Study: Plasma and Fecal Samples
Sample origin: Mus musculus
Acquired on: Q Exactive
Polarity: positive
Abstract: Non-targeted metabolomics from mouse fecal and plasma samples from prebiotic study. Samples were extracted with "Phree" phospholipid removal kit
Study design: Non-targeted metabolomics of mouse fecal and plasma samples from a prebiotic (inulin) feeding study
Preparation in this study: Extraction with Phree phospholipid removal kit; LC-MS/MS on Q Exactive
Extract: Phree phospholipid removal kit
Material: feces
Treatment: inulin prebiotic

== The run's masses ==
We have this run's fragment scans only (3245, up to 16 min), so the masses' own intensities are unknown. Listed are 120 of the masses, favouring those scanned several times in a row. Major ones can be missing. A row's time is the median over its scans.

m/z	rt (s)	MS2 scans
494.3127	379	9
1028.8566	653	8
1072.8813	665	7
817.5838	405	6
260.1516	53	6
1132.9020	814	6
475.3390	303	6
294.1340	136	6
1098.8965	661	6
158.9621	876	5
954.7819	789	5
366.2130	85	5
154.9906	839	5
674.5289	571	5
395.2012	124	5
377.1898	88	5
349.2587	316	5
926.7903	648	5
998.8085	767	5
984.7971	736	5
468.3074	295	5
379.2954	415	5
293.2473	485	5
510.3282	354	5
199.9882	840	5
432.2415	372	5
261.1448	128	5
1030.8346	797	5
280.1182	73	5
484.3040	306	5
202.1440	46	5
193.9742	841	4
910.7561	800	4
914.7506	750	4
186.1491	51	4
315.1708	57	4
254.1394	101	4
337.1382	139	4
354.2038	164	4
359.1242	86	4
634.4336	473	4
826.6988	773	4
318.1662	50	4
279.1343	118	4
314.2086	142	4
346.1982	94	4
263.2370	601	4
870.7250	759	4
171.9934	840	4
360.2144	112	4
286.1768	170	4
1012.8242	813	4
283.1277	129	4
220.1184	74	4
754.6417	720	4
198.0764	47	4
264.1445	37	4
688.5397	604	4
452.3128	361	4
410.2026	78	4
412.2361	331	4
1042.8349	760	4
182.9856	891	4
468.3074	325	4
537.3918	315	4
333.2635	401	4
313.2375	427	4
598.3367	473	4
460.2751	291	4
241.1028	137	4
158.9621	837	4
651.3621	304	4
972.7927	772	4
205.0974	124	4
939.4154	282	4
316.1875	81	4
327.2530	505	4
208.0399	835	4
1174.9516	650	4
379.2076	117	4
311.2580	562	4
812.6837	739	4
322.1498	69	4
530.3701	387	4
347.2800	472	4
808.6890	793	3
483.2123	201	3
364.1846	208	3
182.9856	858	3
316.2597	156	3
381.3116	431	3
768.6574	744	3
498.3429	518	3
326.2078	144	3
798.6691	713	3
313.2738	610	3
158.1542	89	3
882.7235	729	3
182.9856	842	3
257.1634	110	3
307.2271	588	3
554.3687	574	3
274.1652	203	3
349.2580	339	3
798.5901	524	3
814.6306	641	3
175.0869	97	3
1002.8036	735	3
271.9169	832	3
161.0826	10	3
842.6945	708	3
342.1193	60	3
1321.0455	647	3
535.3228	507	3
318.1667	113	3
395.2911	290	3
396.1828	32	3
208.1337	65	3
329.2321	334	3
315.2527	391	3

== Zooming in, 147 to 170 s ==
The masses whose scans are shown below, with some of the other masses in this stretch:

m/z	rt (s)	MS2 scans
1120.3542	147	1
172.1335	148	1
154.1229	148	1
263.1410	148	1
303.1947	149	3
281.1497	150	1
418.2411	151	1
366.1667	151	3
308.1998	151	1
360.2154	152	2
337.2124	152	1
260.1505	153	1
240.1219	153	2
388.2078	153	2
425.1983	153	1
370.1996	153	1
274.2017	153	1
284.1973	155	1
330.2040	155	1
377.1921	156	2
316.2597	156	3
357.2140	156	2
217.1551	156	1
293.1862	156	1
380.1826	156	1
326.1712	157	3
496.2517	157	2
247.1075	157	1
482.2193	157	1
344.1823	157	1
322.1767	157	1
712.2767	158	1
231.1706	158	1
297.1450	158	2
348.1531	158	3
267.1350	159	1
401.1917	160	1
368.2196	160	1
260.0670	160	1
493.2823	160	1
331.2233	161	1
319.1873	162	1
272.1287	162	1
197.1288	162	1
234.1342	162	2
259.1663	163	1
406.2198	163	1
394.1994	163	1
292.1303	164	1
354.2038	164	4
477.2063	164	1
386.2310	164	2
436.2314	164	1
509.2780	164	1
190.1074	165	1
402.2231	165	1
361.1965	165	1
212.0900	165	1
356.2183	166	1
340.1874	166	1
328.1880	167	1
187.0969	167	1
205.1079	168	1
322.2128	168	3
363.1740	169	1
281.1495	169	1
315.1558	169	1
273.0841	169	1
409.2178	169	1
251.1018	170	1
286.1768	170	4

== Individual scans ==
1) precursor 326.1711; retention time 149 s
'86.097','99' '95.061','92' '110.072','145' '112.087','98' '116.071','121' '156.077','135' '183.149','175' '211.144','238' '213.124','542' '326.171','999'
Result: [M+H]+ of C15H23N3O5; a weak lead is O=C(O)C1CCCN1C(=O)C1CCCN1C(=O)C1CC(O)CN1 or something close to it. Confidence 0.55.
Peak assignments:
  86.097 C5H12N+
  95.061 C5H7N2+
  110.072 C5H8N3+
  112.087 C5H10N3+
  116.071 C5H10NO2+
  156.077 C6H10N3O2+
  183.149 C10H19N2O+
  211.144 C11H19N2O2+
  213.124 C10H17N2O3+
  326.171 C15H24N3O5+ (precursor)

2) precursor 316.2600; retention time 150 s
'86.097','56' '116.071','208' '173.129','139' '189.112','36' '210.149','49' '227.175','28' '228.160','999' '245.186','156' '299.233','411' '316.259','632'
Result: C16H34N3O3+; most likely C16H33N3O3 as [M+H]+. No structure assigned. Confidence 0.97.
Chance of each structure for C16H33N3O3 [M+H]+:
  NCCCCNCCCNC(=O)CCCCCCCC(=O)O (in silico): 0.09
  NCCCNCCCCNC(=O)CCCCCCCC(=O)O (in silico): 0.07
  something else: 0.84
Peak assignments:
  86.097 C5H12N+
  116.071 C5H10NO2+
  173.129 C8H17N2O2+
  228.160 C12H22NO3+ (C4H12N2 lost)
  245.186 C12H25N2O3+ (C4H9N lost)
  299.233 C16H31N2O3+ (NH3 lost)
  316.259 C16H34N3O3+ (precursor)

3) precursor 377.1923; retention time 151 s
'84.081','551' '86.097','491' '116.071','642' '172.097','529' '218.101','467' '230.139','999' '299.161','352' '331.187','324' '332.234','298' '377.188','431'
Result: C16H29N2O8+; most likely C16H28N2O8 as [M+H]+. No structure assigned. Confidence 0.93.
Peak assignments:
  84.081 C5H10N+
  86.097 C5H12N+
  116.071 C5H10NO2+
  172.097 C8H14NO3+
  230.139 C11H20NO4+
  299.161 C14H23N2O5+ (C2H6O3 lost)
  331.187 C15H27N2O6+ (CH2O2 lost)
  377.188 C16H29N2O8+ (precursor)

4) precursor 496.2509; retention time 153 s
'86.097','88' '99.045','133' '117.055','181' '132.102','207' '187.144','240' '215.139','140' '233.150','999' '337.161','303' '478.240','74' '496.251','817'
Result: Ranked ion formulas (unconfirmed): C20H38N3O11+ 0.75. The first would be C20H37N3O11 as [M+H]+. Under C20H38N3O11+: assigned ions: 478.240 C20H36N3O10+, 337.161 C13H25N2O8+, 233.150 C10H21N2O4+, 215.139 C10H19N2O3+, 187.144 C9H19N2O2+, 132.102 C6H14NO2+, 117.055 C5H9O3+, 99.045 C5H7O2+, 86.097 C5H12N+.

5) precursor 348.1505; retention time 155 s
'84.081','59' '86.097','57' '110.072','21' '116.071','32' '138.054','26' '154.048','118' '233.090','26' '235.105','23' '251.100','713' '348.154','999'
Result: Comes out with scan 1, and the two masses fit one molecule, C15H23N3O5, as [M+H]+ there and [M+Na]+ here. Going by this scan only: By mass alone: 86.097 C5H12N+, 84.081 C5H10N+.

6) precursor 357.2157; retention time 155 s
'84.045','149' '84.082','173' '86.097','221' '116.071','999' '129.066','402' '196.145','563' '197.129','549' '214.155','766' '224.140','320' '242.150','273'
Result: C16H29N4O5+; most likely C16H28N4O5 as [M+H]+. No structure assigned. Confidence 0.99. Class: Carboxylic acids and derivatives.
Chance of each structure for C16H28N4O5 [M+H]+:
  Gln-Leu-Pro, CC(C)CC(NC(=O)C(N)CCC(N)=O)C(=O)N1CCCC1C(=O)O: 0.46
  Gln-Ile-Pro, CCC(C)C(NC(=O)C(N)CCC(N)=O)C(=O)N1CCCC1C(=O)O: 0.12
  something else: 0.42
Peak assignments:
  84.045 C4H6NO+
  84.082 C5H10N+
  86.097 C5H12N+
  116.071 C5H10NO2+
  129.066 C5H9N2O2+
  196.145 C10H18N3O+
  197.129 C10H17N2O2+
  214.155 C10H20N3O2+
  224.140 C11H18N3O2+
  242.150 C11H20N3O3+

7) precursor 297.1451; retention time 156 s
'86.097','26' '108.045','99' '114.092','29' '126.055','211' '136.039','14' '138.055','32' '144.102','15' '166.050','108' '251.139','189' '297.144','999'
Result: The ion is C14H21N2O5+. Confidence 0.99. Class: Carboxylic acids and derivatives.
Peak assignments:
  86.097 C5H12N+
  108.045 C6H6NO+
  114.092 C6H12NO+
  126.055 C6H8NO2+
  136.039 C7H6NO2+
  138.055 C7H8NO2+
  144.102 C7H14NO2+
  166.050 C8H8NO3+
  251.139 C13H19N2O3+ (CH2O2 lost)
  297.144 C14H21N2O5+ (precursor)

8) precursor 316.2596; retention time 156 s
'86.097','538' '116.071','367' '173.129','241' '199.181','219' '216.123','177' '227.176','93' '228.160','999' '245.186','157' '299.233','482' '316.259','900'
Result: C16H34N3O3+; most likely C16H33N3O3 as [M+H]+. No structure assigned. Confidence 0.94.
Chance of each structure for C16H33N3O3 [M+H]+:
  NCCCCNCCCNC(=O)CCCCCCCC(=O)O (in silico): 0.09
  NCCCNCCCCNC(=O)CCCCCCCC(=O)O (in silico): 0.07
  something else: 0.84
Peak assignments:
  86.097 C5H12N+
  116.071 C5H10NO2+
  173.129 C8H17N2O2+
  199.181 C11H23N2O+
  227.176 C12H23N2O2+ (C4H11NO lost)
  228.160 C12H22NO3+ (C4H12N2 lost)
  245.186 C12H25N2O3+ (C4H9N lost)
  299.233 C16H31N2O3+ (NH3 lost)
  316.259 C16H34N3O3+ (precursor)

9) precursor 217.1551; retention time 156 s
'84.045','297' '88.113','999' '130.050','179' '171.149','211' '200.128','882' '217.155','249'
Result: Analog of Theanine (CCNC(=O)CCC(N)C(=O)O); mass difference +42.0470, +C3H6. 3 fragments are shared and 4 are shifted. So [M+H]+ of C10H20N2O3. The scaffold is a hypothesis.
Peak assignments:
  84.045 C4H6NO+
  88.113 C5H14N+
  130.050 C5H8NO3+ (C5H13N lost)
  171.149 C9H19N2O+ (CH2O2 lost)
  200.128 C10H18NO3+ (NH3 lost)
  217.155 C10H21N2O3+ (precursor)

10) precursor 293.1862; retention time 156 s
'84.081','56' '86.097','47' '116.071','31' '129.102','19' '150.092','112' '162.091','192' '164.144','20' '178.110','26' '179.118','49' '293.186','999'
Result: The ion is C16H25N2O3+. Confidence 0.98. Class: Carboxylic acids and derivatives.
Peak assignments:
  84.081 C5H10N+
  86.097 C5H12N+
  116.071 C5H10NO2+
  129.102 C6H13N2O+
  150.092 C9H12NO+
  162.091 C10H12NO+
  164.144 C11H18N+
  178.110 C10H14N2O+•
  179.118 C10H15N2O+
  293.186 C16H25N2O3+ (precursor)

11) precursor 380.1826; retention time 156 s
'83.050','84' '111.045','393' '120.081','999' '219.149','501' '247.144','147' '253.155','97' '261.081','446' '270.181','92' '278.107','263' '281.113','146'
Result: Best ion formula, uncertain: C18H26N3O6+. Confidence 0.73.
Peak assignments:
  83.050 C5H7O+
  111.045 C6H7O2+
  120.081 C8H10N+
  219.149 C13H19N2O+
  247.144 C14H19N2O2+
  253.155 C13H21N2O3+
  281.113 C13H17N2O5+ (C5H9NO lost)

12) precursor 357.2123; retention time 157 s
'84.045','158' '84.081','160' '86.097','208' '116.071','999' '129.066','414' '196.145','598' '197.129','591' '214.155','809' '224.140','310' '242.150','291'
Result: C16H29N4O5+; most likely C16H28N4O5 as [M+H]+. No structure assigned. Confidence 0.99. Class: Carboxylic acids and derivatives.
Chance of each structure for C16H28N4O5 [M+H]+:
  Gln-Leu-Pro, CC(C)CC(NC(=O)C(N)CCC(N)=O)C(=O)N1CCCC1C(=O)O: 0.46
  Gln-Ile-Pro, CCC(C)C(NC(=O)C(N)CCC(N)=O)C(=O)N1CCCC1C(=O)O: 0.12
  something else: 0.42
Peak assignments:
  84.045 C4H6NO+
  84.081 C5H10N+
  86.097 C5H12N+
  116.071 C5H10NO2+
  129.066 C5H9N2O2+
  196.145 C10H18N3O+
  197.129 C10H17N2O2+
  214.155 C10H20N3O2+
  224.140 C11H18N3O2+
  242.150 C11H20N3O3+

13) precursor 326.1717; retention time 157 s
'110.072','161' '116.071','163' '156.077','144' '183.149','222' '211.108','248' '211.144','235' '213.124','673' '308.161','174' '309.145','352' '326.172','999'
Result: C15H24N3O5+; most likely C15H23N3O5 as [M+H]+. No structure assigned. Confidence 0.98.
Peak assignments:
  110.072 C5H8N3+
  116.071 C5H10NO2+
  156.077 C6H10N3O2+
  183.149 C10H19N2O+
  211.108 C10H15N2O3+
  211.144 C11H19N2O2+
  213.124 C10H17N2O3+
  308.161 C15H22N3O4+ (H2O lost)
  309.145 C15H21N2O5+ (NH3 lost)
  326.172 C15H24N3O5+ (precursor)

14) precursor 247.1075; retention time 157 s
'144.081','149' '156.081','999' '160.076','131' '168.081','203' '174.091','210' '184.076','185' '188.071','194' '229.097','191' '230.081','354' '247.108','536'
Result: C13H15N2O3+; most likely C13H14N2O3 as [M+H]+. No structure assigned. Confidence 0.92.
Chance of each structure for C13H14N2O3 [M+H]+:
  O=C(O)C1Cc2c([nH]c3ccccc23)C(CO)N1: 0.43
  2-amino-5-(1H-indol-3-yl)-4-oxopentanoic acid, NC(CC(=O)Cc1c[nH]c2ccccc12)C(=O)O: 0.04
  something else: 0.53
Peak assignments:
  144.081 C10H10N+
  156.081 C11H10N+ (C2H5NO3 lost)
  160.076 C10H10NO+ (C3H5NO2 lost)
  168.081 C12H10N+ (CH5NO3 lost)
  174.091 C11H12NO+ (C2H3NO2 lost)
  184.076 C12H10NO+ (CH5NO2 lost)
  188.071 C11H10NO2+ (C2H5NO lost)
  229.097 C13H13N2O2+ (H2O lost)
  230.081 C13H12NO3+ (NH3 lost)
  247.108 C13H15N2O3+ (precursor)

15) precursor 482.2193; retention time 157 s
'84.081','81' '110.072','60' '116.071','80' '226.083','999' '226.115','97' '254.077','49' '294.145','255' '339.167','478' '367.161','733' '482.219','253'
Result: By mass alone: 116.071 C5H10NO2+, 84.081 C5H10N+.

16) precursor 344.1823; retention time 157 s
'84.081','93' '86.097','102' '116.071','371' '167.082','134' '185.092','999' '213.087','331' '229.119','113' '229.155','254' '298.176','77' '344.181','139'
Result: C15H26N3O6+; most likely C15H25N3O6 as [M+H]+. No structure assigned. Confidence 0.91.
Peak assignments:
  84.081 C5H10N+
  86.097 C5H12N+
  116.071 C5H10NO2+
  167.082 C8H11N2O2+
  185.092 C8H13N2O3+
  213.087 C9H13N2O4+
  229.119 C10H17N2O4+
  229.155 C11H21N2O3+
  298.176 C14H24N3O4+ (CH2O2 lost)
  344.181 C15H26N3O6+ (precursor)

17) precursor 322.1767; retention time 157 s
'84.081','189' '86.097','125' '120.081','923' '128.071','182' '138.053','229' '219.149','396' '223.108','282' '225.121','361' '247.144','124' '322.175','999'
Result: Mass differences fit C2H5NO2 to 247.144. By mass alone: 128.071 C6H10NO2+, 120.081 C8H10N+, 86.097 C5H12N+, 84.081 C5H10N+. Often a marker: 120.081 (phenylalanine immonium), 84.081 (lysine or pipecolate immonium); isomers are possible.

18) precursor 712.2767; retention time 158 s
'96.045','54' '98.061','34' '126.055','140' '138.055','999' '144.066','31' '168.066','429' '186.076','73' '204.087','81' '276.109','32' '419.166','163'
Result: C28H46N3O18+; most likely C28H45N3O18 as [M+H]+. No structure assigned. Confidence 0.74.
Peak assignments:
  96.045 C5H6NO+
  126.055 C6H8NO2+
  138.055 C7H8NO2+
  168.066 C8H10NO3+
  186.076 C8H12NO4+
  204.087 C8H14NO5+
  419.166 C17H27N2O10+

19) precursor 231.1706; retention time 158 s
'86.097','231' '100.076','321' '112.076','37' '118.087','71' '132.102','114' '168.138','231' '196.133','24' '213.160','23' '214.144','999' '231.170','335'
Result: [M+H]+ of C11H22N2O3; a weak lead is 2-(5-aminopentanoylamino)-4-methylpentanoic acid, CC(C)CC(NC(=O)CCCCN)C(=O)O or something close to it. Confidence 0.64. Class: Carboxylic acids and derivatives.
Peak assignments:
  86.097 C5H12N+
  100.076 C5H10NO+
  118.087 C5H12NO2+
  132.102 C6H14NO2+ (C5H9NO lost)
  168.138 C10H18NO+ (CH5NO2 lost)
  214.144 C11H20NO3+ (NH3 lost)
  231.170 C11H23N2O3+ (precursor)

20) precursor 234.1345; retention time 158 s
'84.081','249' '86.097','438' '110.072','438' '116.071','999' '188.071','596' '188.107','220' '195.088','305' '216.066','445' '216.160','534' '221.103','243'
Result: Best ion formula, uncertain: C10H20NO5+. This scan alone may not settle the call.

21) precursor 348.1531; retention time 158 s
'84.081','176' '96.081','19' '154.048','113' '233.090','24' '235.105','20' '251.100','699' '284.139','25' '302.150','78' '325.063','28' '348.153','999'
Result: Elutes with scan 1, and together they fit one molecule, C15H23N3O5, as [M+H]+ there and [M+Na]+ here. The ion is then C15H23N3NaO5+.
Chance of each structure for C15H23N3O5 [M+Na]+:
  O=C(O)C1CCCN1C(=O)C1CCCN1C(=O)C1CC(O)CN1: 0.20
  CC(=O)NC(C)C(=O)N1CCCC1C(=O)N1CCCC1C(=O)O (in silico): 0.09
  something else: 0.71
Peak assignments:
  84.081 C5H10N+
  154.048 C5H9NNaO3+
  251.100 C10H16N2NaO4+ (C5H7NO lost)
  348.153 C15H23N3NaO5+ (precursor)

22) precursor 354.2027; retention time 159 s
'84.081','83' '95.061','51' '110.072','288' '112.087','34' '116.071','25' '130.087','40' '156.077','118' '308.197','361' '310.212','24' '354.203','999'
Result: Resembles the [M+H]+ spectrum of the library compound (CCCCCCCCC(=O)NC(Cc1c[nH]cn1)C(=O)O, m/z 296.1969); the precursor differs by +C2H2O2. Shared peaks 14, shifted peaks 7. Ion C17H28N3O5+, neutral C17H27N3O5. The scaffold is a hypothesis.
Peak assignments:
  84.081 C5H10N+
  95.061 C5H7N2+
  110.072 C5H8N3+
  112.087 C5H10N3+
  116.071 C5H10NO2+
  130.087 C6H12NO2+
  156.077 C6H10N3O2+
  308.197 C16H26N3O3+ (CH2O2 lost)
  310.212 C16H28N3O3+ (CO2 lost)
  354.203 C17H28N3O5+ (precursor)

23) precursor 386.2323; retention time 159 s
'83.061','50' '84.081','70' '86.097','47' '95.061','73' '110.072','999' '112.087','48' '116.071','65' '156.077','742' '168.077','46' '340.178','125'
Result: By mass alone: 156.077 C6H10N3O2+, 116.071 C5H10NO2+, 95.061 C5H7N2+, 84.081 C5H10N+, 83.061 C4H7N2+.

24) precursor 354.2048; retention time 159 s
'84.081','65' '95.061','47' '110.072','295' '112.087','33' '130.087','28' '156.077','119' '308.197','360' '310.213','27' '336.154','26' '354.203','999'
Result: C17H28N3O5+; most likely C17H27N3O5 as [M+H]+. No structure assigned. Confidence 0.87.
Chance of each structure for C17H27N3O5 [M+H]+:
  O=C(O)CCCCCCCCCC(=O)NC(Cc1cnc[nH]1)C(=O)O (in silico): 0.19
  something else: 0.81
Peak assignments:
  84.081 C5H10N+
  95.061 C5H7N2+
  110.072 C5H8N3+
  112.087 C5H10N3+
  130.087 C6H12NO2+
  156.077 C6H10N3O2+
  308.197 C16H26N3O3+ (CH2O2 lost)
  310.213 C16H28N3O3+ (CO2 lost)
  354.203 C17H28N3O5+ (precursor)

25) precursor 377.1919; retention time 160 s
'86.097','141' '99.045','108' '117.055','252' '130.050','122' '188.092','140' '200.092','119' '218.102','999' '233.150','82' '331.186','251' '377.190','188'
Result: C16H29N2O8+; most likely C16H28N2O8 as [M+H]+. No structure assigned. Confidence 0.97. Class: Carboxylic acids and derivatives.
Peak assignments:
  86.097 C5H12N+
  99.045 C5H7O2+
  117.055 C5H9O3+
  130.050 C5H8NO3+
  188.092 C8H14NO4+
  200.092 C9H14NO4+
  218.102 C9H16NO5+
  233.150 C10H21N2O4+
  331.186 C15H27N2O6+ (CH2O2 lost)
  377.190 C16H29N2O8+ (precursor)

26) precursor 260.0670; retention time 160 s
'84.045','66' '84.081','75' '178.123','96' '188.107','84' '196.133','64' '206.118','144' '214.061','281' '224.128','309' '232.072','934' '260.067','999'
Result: C12H10N3O4+; most likely C12H9N3O4 as [M+H]+. No structure assigned. Confidence 0.85.
Peak assignments:
  84.045 C4H6NO+
  214.061 C11H8N3O2+ (CH2O2 lost)
  232.072 C11H10N3O3+ (CO lost)
  260.067 C12H10N3O4+ (precursor)

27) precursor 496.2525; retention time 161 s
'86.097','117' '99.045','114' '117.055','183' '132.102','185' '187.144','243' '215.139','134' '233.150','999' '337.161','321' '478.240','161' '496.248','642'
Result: By mass alone: 132.102 C6H14NO2+, 117.055 C5H9O3+, 99.045 C5H7O2+, 86.097 C5H12N+. Ranked ion formulas (unconfirmed): C20H38N3O11+ 0.13.

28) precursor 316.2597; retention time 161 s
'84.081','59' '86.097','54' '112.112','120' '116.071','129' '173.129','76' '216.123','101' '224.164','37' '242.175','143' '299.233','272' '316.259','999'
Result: C16H34N3O3+; most likely C16H33N3O3 as [M+H]+. No structure assigned. Confidence 0.91.
Chance of each structure for C16H33N3O3 [M+H]+:
  NCCCNCCCCNC(=O)CCCCCCCC(=O)O (in silico): 0.12
  NCCCCNCCCNC(=O)CCCCCCCC(=O)O (in silico): 0.04
  something else: 0.84
Peak assignments:
  84.081 C5H10N+
  86.097 C5H12N+
  112.112 C7H14N+
  116.071 C5H10NO2+
  173.129 C8H17N2O2+
  224.164 C13H22NO2+
  242.175 C13H24NO3+ (C3H10N2 lost)
  299.233 C16H31N2O3+ (NH3 lost)
  316.259 C16H34N3O3+ (precursor)

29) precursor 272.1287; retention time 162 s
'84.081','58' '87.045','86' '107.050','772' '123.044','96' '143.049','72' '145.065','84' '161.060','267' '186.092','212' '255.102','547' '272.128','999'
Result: C16H17NO3, seen as [M+H]+. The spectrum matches Higenamine, Oc1ccc(CC2NCCc3cc(O)c(O)cc32)cc1 (MSI level 2). Belongs to Isoquinolines and derivatives.
Peak assignments:
  107.050 C7H7O+ hydroxybenzyl
  123.044 C7H7O2+
  143.049 C10H7O+
  145.065 C10H9O+
  161.060 C10H9O2+
  255.102 C16H15O3+ (NH3 lost)
  272.128 C16H18NO3+ (precursor)

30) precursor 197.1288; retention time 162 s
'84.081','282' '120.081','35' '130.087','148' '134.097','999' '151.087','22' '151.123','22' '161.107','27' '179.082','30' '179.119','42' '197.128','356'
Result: The ion is C10H17N2O2+. Confidence 1.00. Class: Carboxylic acids and derivatives.
Peak assignments:
  84.081 C5H10N+
  130.087 C6H12NO2+ (C4H5N lost)
  134.097 C9H12N+ (CH5NO2 lost)
  179.119 C10H15N2O+ (H2O lost)
  197.128 C10H17N2O2+ (precursor)

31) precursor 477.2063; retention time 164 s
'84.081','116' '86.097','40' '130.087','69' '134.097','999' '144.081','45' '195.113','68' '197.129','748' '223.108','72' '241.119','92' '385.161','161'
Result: By mass alone: 134.097 C9H12N+, 130.087 C6H12NO2+, 84.081 C5H10N+. Ranked ion formulas (unconfirmed): C20H33N2O11+ 0.19; C24H33N2O6S+ 0.14.

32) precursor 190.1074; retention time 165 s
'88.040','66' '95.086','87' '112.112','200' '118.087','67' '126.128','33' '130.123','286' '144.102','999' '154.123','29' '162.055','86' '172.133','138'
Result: The ion is C8H16NO4+. Confidence 1.00. Class: Carboxylic acids and derivatives.
Peak assignments:
  88.040 C3H6NO2+
  95.086 C7H11+ (CH5NO4 lost)
  112.112 C7H14N+ (CH2O4 lost)
  118.087 C5H12NO2+ (C3H4O2 lost)
  144.102 C7H14NO2+ (CH2O2 lost)

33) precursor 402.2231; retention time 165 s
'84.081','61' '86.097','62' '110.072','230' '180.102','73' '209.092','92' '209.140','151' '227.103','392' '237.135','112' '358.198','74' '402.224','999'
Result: Best ion formula, uncertain: C18H32N3O7+. Confidence 0.55.
Peak assignments:
  84.081 C5H10N+
  86.097 C5H12N+
  110.072 C5H8N3+
  180.102 C10H14NO2+
  209.092 C10H13N2O3+
  227.103 C10H15N2O4+
  237.135 C10H21O6+
  358.198 C16H28N3O6+ (C2H4O lost)
  402.224 C18H32N3O7+ (precursor)

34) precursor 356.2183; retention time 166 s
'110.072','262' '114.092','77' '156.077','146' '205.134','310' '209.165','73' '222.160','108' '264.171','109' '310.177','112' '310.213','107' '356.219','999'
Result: Best ion formula, uncertain: C17H30N3O5+. Confidence 0.86.
Peak assignments:
  110.072 C5H8N3+
  114.092 C6H12NO+
  156.077 C6H10N3O2+
  205.134 C12H17N2O+
  209.165 C12H21N2O+
  222.160 C12H20N3O+
  264.171 C14H22N3O2+ (C3H8O3 lost)
  310.177 C15H24N3O4+ (C2H6O lost)
  310.213 C16H28N3O3+ (CH2O2 lost)
  356.219 C17H30N3O5+ (precursor)

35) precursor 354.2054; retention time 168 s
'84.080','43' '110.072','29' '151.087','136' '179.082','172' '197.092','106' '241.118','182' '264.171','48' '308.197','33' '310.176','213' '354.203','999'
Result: Best ion formula, uncertain: C17H28N3O5+. Confidence 0.78.
Peak assignments:
  84.080 C5H10N+
  110.072 C5H8N3+
  151.087 C8H11N2O+
  179.082 C9H11N2O2+
  197.092 C9H13N2O3+
  241.118 C11H17N2O4+
  264.171 C14H22N3O2+ (C3H6O3 lost)
  308.197 C16H26N3O3+ (CH2O2 lost)
  310.176 C15H24N3O4+ (C2H4O lost)
  354.203 C17H28N3O5+ (precursor)

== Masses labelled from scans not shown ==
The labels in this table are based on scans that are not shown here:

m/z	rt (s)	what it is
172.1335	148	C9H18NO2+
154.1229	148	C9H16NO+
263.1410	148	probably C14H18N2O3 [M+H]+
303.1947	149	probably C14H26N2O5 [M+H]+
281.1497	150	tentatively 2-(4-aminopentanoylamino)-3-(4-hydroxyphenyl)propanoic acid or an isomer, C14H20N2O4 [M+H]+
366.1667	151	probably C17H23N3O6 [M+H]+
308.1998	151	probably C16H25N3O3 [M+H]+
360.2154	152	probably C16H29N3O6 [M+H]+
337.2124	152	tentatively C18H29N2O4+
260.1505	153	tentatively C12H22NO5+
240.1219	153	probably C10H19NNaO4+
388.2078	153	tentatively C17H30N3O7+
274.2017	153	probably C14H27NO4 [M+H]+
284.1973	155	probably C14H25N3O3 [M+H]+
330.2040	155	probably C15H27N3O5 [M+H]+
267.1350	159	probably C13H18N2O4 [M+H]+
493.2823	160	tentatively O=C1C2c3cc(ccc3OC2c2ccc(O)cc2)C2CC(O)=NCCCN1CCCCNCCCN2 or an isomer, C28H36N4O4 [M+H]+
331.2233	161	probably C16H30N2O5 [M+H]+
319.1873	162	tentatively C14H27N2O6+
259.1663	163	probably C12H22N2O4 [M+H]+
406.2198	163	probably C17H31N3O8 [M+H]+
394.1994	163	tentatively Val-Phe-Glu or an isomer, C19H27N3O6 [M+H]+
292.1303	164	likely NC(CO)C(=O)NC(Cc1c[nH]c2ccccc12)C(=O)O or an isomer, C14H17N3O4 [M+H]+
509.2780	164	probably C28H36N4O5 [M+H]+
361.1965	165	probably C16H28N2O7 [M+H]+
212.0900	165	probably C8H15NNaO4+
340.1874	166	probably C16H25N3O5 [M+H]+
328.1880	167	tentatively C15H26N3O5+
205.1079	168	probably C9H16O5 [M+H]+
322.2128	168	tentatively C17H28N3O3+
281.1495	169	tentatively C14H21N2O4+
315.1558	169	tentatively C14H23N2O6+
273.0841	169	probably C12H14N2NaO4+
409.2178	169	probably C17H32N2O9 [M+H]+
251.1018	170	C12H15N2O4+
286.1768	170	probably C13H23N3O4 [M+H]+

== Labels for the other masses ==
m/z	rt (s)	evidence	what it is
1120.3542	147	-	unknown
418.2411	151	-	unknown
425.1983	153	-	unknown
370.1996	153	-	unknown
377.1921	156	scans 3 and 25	probably C16H28N2O8 [M+H]+
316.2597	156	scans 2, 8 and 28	probably C16H33N3O3 [M+H]+
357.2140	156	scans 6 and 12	probably C16H28N4O5 [M+H]+
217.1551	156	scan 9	probably C10H20N2O3 [M+H]+
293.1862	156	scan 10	C16H25N2O3+
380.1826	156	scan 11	tentatively C18H26N3O6+
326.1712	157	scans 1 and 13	tentatively O=C(O)C1CCCN1C(=O)C1CCCN1C(=O)C1CC(O)CN1 or an isomer, C15H23N3O5 [M+H]+
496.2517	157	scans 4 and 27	unknown
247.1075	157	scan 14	probably C13H14N2O3 [M+H]+
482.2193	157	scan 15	unknown
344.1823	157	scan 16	probably C15H25N3O6 [M+H]+
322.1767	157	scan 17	unknown
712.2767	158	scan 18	probably C28H45N3O18 [M+H]+
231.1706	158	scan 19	tentatively 2-(5-aminopentanoylamino)-4-methylpentanoic acid or an isomer, C11H22N2O3 [M+H]+
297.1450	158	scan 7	C14H21N2O5+
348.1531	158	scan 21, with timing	probably [M+Na]+ of the molecule that gives 326.1712 (tentatively O=C(O)C1CCCN1C(=O)C1CCCN1C(=O)C1CC(O)CN1 or an isomer)
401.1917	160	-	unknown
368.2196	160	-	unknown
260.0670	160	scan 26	probably C12H9N3O4 [M+H]+
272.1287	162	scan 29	putatively Higenamine, C16H17NO3 [M+H]+
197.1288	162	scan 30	C10H17N2O2+
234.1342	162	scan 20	tentatively C10H20NO5+
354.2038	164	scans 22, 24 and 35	probably C17H27N3O5 [M+H]+
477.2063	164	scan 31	unknown
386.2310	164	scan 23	unknown
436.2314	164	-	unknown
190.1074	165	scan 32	C8H16NO4+
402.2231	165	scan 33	tentatively C18H32N3O7+
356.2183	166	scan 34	tentatively C17H30N3O5+
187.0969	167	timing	probably [M+H-H2O]+ of the molecule that gives 205.1079 (C9H16O5)
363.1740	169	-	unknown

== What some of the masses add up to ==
- At 157 s, 2 masses probably come from one molecule, tentatively O=C(O)C1CCCN1C(=O)C1CCCN1C(=O)C1CC(O)CN1 or an isomer (C15H23N3O5): 326.1712 [M+H]+ and 348.1531 [M+Na]+.
- At 168 s, 2 masses probably come from one molecule, C9H16O5: 205.1079 [M+H]+ and 187.0969 [M+H-H2O]+.